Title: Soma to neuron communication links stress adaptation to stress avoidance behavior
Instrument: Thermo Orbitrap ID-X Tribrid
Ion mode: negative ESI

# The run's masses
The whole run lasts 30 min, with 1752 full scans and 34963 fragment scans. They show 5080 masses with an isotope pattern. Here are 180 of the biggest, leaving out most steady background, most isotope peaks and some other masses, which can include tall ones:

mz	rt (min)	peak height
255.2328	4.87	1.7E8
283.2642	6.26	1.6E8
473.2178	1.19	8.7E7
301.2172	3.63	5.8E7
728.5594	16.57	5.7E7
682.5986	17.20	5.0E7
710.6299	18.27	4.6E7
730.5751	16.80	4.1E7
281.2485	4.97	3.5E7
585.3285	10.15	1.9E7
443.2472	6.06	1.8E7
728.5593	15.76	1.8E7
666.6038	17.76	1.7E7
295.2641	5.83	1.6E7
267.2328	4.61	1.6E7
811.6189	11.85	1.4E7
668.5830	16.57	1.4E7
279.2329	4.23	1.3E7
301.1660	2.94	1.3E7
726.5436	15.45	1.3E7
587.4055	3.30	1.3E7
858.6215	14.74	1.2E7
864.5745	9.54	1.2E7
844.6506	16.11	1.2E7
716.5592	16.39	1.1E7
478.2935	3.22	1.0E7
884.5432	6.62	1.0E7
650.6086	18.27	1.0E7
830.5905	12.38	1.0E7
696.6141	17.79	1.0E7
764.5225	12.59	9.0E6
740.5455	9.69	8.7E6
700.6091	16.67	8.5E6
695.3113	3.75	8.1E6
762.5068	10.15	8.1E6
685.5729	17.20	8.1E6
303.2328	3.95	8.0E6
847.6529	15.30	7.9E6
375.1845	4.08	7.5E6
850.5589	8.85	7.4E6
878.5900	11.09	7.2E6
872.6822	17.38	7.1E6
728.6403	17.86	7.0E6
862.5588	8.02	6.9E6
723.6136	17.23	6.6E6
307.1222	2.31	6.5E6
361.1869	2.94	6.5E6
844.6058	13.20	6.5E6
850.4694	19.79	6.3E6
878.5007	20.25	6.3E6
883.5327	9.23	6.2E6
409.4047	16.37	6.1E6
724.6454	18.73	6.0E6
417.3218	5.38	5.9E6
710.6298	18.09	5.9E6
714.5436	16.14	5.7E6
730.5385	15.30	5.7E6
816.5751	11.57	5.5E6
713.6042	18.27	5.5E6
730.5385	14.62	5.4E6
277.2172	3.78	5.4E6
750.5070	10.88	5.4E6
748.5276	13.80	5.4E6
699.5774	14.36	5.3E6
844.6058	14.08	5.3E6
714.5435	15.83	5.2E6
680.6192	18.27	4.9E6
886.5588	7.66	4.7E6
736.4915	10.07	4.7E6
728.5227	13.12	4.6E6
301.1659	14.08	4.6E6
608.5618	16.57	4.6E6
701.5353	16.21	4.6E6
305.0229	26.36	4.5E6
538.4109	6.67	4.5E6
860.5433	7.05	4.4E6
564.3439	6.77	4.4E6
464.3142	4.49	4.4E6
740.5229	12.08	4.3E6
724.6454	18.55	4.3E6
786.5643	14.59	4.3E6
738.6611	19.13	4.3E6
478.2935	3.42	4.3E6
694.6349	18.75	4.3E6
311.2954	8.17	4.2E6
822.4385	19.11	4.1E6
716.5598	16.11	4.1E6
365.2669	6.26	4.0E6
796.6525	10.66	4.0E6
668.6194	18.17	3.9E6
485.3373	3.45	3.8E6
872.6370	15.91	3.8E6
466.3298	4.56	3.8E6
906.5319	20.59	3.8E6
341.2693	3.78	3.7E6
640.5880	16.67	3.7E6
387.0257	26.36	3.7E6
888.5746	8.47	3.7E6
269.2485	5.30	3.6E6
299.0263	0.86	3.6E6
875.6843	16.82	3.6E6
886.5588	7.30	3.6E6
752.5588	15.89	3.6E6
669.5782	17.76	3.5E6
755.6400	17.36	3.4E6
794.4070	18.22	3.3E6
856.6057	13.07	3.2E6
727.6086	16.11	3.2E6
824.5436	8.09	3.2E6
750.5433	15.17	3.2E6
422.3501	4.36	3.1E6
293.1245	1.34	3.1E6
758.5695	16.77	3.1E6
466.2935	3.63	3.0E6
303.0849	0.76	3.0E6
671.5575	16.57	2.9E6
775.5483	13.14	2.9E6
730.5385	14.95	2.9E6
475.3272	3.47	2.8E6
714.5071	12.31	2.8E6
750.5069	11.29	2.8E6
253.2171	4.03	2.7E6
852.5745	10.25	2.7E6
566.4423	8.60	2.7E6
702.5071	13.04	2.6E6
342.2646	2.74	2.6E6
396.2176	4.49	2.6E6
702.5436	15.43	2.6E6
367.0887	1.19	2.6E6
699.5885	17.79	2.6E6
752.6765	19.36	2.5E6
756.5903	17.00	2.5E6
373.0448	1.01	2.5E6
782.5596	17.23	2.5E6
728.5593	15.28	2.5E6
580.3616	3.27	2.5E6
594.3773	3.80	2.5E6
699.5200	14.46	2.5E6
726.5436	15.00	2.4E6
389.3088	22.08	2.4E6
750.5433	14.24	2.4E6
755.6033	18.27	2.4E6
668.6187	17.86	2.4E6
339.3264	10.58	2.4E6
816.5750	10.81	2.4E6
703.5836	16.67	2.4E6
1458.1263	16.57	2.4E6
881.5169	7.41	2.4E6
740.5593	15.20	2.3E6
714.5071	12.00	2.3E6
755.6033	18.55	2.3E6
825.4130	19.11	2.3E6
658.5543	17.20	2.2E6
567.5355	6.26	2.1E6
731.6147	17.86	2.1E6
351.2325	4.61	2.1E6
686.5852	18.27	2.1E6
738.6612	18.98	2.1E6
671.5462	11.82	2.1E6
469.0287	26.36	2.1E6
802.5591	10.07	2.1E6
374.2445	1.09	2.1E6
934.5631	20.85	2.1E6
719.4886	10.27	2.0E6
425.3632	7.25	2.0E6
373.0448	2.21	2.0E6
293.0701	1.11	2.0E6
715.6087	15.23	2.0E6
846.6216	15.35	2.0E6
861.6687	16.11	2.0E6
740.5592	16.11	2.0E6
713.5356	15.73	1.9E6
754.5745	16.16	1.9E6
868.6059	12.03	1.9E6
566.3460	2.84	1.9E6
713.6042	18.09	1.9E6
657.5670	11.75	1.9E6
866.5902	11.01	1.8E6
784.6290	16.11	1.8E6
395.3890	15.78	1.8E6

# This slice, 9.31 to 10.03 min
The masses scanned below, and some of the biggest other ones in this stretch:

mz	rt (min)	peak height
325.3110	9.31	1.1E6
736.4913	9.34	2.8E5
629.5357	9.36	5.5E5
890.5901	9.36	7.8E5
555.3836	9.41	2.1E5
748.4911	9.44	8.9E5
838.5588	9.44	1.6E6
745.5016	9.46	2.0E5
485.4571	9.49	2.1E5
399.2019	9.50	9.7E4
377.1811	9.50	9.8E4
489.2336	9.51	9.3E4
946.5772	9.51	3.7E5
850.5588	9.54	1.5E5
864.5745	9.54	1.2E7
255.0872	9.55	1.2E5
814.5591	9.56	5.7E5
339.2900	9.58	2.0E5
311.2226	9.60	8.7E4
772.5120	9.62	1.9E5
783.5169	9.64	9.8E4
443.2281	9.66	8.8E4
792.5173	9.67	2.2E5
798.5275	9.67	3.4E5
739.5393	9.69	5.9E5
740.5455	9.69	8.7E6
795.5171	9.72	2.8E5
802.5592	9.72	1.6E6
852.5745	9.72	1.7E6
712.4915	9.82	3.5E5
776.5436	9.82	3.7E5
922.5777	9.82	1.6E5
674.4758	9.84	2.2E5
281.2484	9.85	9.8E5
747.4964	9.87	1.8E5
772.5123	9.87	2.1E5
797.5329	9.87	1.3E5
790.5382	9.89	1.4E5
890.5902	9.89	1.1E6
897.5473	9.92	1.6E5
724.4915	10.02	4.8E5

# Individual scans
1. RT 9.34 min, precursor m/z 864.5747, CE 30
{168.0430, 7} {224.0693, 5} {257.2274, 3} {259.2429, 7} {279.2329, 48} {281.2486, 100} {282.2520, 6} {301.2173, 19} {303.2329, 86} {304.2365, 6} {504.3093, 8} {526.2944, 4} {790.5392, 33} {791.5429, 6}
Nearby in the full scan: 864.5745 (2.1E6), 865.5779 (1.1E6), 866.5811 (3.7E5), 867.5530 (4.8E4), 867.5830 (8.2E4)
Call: Lipid: PC 38:6 (C46H80NO8P, [M+CH3COO]-).
Assigned peaks:
- 168.0430 C4H11NO4P-
- 224.0693 C7H15NO5P-
- 259.2429 C19H31-
- 279.2329 C18H31O2-
- 281.2486 C18H33O2-
- 301.2173 C20H29O2-
- 303.2329 C20H31O2-
- 504.3093 C25H47NO7P-
- 790.5392 C45H77NO8P-

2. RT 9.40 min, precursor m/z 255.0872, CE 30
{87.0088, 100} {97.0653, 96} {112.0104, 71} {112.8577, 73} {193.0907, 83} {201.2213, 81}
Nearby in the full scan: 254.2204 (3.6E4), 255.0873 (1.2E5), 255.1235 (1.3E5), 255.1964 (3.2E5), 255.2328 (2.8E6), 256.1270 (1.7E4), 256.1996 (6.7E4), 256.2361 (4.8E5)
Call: Best ion formula, uncertain: C12H15O6-. The spectrum may be mixed.

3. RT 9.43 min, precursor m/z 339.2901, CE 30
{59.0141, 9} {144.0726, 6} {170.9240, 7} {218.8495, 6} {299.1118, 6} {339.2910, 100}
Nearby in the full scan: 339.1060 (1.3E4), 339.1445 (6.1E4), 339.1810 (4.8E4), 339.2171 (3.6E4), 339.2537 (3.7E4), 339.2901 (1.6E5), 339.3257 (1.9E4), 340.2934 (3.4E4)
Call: Best ion formula, uncertain: C21H39O3-. The spectrum may be mixed.

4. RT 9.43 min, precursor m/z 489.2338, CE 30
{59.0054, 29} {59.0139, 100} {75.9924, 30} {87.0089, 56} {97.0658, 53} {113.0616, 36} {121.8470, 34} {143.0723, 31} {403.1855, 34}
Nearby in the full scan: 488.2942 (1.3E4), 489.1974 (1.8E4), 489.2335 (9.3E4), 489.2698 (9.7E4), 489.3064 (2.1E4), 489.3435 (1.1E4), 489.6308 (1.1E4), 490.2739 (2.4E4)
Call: Best ion formula, uncertain: C23H37O11-. This ion alone may not settle the call. The spectrum may be mixed.
Assigned peaks:
- 59.0139 C2H3O2-
- 87.0089 C3H3O3-
- 97.0658 C6H9O-
- 113.0616 C6H9O2-
- 143.0723 C7H11O3-

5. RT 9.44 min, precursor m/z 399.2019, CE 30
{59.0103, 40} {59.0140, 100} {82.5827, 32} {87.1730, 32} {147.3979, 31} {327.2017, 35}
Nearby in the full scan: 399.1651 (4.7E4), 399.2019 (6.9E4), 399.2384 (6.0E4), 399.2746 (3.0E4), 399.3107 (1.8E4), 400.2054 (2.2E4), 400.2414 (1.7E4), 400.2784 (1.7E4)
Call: Best ion formula, uncertain: C20H31O8-. The spectrum may be mixed.

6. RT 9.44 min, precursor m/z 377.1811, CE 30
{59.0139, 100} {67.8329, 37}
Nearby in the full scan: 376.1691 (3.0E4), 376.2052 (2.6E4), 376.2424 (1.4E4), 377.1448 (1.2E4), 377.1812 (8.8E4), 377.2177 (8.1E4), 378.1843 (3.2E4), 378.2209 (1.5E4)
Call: Best ion formula, uncertain: C17H29O9-. This scan alone may not settle the call. The spectrum may be mixed.
Assigned peaks:
- 59.0139 C2H3O2-

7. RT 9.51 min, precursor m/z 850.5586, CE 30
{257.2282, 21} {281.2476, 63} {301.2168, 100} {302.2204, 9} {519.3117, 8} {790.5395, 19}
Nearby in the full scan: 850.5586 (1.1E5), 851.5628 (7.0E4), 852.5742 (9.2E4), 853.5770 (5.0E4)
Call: Level 3: PC 18:1_20:5 | C46H80NO8P | [M+HCOO]-. Chain lengths come from the fragments; sn-positions and double-bond positions are open.
Assigned peaks:
- 257.2282 C19H29-
- 281.2476 C18H33O2-
- 301.2168 C20H29O2-
- 790.5395 C45H77NO8P-

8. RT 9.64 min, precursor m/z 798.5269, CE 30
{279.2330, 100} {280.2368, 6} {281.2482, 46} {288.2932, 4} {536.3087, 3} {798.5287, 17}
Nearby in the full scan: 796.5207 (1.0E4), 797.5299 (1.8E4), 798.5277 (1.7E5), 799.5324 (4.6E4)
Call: Likely the lipid PS 37:3 (C43H78NO10P, [M-H]-).
Assigned peaks:
- 279.2330 C18H31O2-
- 281.2482 C18H33O2-
- 798.5287 C43H77NO10P- precursor

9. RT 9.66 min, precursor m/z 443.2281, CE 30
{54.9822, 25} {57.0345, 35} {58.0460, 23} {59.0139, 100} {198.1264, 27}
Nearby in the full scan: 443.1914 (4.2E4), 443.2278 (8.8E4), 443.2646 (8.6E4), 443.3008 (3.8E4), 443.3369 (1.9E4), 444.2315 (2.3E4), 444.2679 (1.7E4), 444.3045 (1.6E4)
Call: Best ion formula, uncertain: C22H35O9-. This ion alone may not settle the call. The spectrum may be mixed.
Assigned peaks:
- 57.0345 C3H5O-
- 59.0139 C2H3O2-

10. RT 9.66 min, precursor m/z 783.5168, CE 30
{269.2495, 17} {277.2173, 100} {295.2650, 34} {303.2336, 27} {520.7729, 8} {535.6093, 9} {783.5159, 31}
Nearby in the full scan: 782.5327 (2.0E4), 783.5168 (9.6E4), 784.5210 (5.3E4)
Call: Best ion formula, uncertain: C43H76O10P-.
Assigned peaks:
- 269.2495 C17H33O2-
- 277.2173 C18H29O2-
- 295.2650 C19H35O2-
- 303.2336 C20H31O2-
- 783.5159 C43H76O10P- precursor

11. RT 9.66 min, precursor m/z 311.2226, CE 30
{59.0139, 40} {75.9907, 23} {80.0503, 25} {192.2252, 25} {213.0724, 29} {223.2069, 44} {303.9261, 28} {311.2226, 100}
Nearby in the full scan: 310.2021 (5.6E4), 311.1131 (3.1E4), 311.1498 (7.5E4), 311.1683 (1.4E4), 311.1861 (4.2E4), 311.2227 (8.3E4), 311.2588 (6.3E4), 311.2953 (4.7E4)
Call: Best ion formula, uncertain: C18H31O4-. This scan alone may not settle the call. The spectrum may be mixed.

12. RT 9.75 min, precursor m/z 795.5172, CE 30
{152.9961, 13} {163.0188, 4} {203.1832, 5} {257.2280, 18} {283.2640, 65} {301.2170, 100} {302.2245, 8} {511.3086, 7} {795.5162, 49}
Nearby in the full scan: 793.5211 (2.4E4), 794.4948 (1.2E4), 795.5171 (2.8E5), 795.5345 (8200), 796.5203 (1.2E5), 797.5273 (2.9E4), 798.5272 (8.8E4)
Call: [M-H]- of PG 18:0_20:5, C44H77O10P (rule-based lipid annotation).
Assigned peaks:
- 152.9961 C3H6O5P-
- 257.2280 C19H29-
- 283.2640 C18H35O2-
- 301.2170 C20H29O2-
- 795.5162 C44H76O10P- precursor

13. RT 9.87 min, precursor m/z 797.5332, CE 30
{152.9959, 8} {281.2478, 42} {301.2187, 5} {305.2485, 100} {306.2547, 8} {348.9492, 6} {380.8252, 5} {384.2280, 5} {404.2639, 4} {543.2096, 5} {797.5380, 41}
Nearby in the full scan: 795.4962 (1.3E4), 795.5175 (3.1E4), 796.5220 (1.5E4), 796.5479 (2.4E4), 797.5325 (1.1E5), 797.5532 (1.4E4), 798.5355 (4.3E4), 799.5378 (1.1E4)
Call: [M-H]- of PG 18:1_20:3, C44H79O10P (rule-based lipid annotation). Double-bond positions are not determined.
Assigned peaks:
- 152.9959 C3H6O5P-
- 281.2478 C18H33O2-
- 305.2485 C20H33O2-
- 797.5380 C44H78O10P- precursor

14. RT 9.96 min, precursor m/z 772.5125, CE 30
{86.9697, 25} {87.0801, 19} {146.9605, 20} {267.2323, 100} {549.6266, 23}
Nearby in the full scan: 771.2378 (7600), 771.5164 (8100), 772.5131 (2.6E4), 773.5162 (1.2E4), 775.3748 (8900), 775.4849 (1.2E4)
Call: The ion is C41H75NO10P-. Likely class: Glycerophospholipids.
Assigned peaks:
- 267.2323 C17H31O2-

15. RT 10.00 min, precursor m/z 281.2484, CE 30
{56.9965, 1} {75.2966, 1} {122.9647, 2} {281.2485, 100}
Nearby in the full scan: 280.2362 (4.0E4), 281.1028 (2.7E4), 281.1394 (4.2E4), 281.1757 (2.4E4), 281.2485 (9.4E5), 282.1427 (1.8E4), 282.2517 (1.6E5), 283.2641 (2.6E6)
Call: The ion is C18H33O2-. This scan alone may not settle the call.

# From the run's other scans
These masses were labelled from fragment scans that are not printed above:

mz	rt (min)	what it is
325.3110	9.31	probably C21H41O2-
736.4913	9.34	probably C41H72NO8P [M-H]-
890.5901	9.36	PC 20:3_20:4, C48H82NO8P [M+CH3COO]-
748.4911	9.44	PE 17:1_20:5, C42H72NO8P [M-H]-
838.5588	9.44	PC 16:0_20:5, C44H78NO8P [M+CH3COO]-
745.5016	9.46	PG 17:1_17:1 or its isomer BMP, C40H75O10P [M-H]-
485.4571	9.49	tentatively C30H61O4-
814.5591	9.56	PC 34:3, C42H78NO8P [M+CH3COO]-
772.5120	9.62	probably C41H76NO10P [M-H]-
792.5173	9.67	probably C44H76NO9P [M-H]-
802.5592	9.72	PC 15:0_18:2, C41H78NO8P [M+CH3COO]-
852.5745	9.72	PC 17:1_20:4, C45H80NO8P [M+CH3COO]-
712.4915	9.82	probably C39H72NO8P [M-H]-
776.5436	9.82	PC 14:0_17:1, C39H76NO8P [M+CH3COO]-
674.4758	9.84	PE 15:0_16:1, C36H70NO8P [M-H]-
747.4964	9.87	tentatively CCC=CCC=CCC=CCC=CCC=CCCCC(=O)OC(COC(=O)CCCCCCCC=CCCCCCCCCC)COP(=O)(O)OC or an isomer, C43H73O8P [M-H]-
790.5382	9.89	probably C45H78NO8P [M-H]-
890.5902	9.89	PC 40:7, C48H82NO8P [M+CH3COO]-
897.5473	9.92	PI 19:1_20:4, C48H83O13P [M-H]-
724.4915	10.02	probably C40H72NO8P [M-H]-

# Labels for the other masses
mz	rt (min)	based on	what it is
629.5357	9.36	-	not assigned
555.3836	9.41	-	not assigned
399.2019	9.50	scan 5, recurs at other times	tentatively C20H31O8- (the spectrum may be mixed) (perhaps background, or a peak's tail)
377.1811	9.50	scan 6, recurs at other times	tentatively C17H29O9- (the spectrum may be mixed) (perhaps background, or a peak's tail)
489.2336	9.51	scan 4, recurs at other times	tentatively C23H37O11- (the spectrum may be mixed) (perhaps background, or a peak's tail)
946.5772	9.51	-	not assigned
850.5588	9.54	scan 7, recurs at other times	PC 18:1_20:5, C46H80NO8P [M+HCOO]- (perhaps background, or a peak's tail)
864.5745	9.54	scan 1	PC 38:6, C46H80NO8P [M+CH3COO]-
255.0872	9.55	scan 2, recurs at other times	tentatively C12H15O6- (the spectrum may be mixed) (perhaps background, or a peak's tail)
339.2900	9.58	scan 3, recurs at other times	tentatively C21H39O3- (the spectrum may be mixed) (perhaps background, or a peak's tail)
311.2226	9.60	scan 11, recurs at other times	tentatively C18H31O4- (the spectrum may be mixed) (perhaps background, or a peak's tail)
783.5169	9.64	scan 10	tentatively C43H76O10P-
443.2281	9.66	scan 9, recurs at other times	tentatively C22H35O9- (the spectrum may be mixed) (perhaps background, or a peak's tail)
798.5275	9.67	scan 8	likely PS 37:3, C43H78NO10P [M-H]-
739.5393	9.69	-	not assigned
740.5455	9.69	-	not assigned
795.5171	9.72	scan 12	PG 18:0_20:5 or its isomer BMP, C44H77O10P [M-H]-
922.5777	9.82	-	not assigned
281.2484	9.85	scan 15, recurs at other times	probably C18H33O2- (perhaps background, or a peak's tail)
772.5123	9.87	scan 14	C41H75NO10P-
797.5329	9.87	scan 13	PG 18:1_20:3 or its isomer BMP, C44H79O10P [M-H]-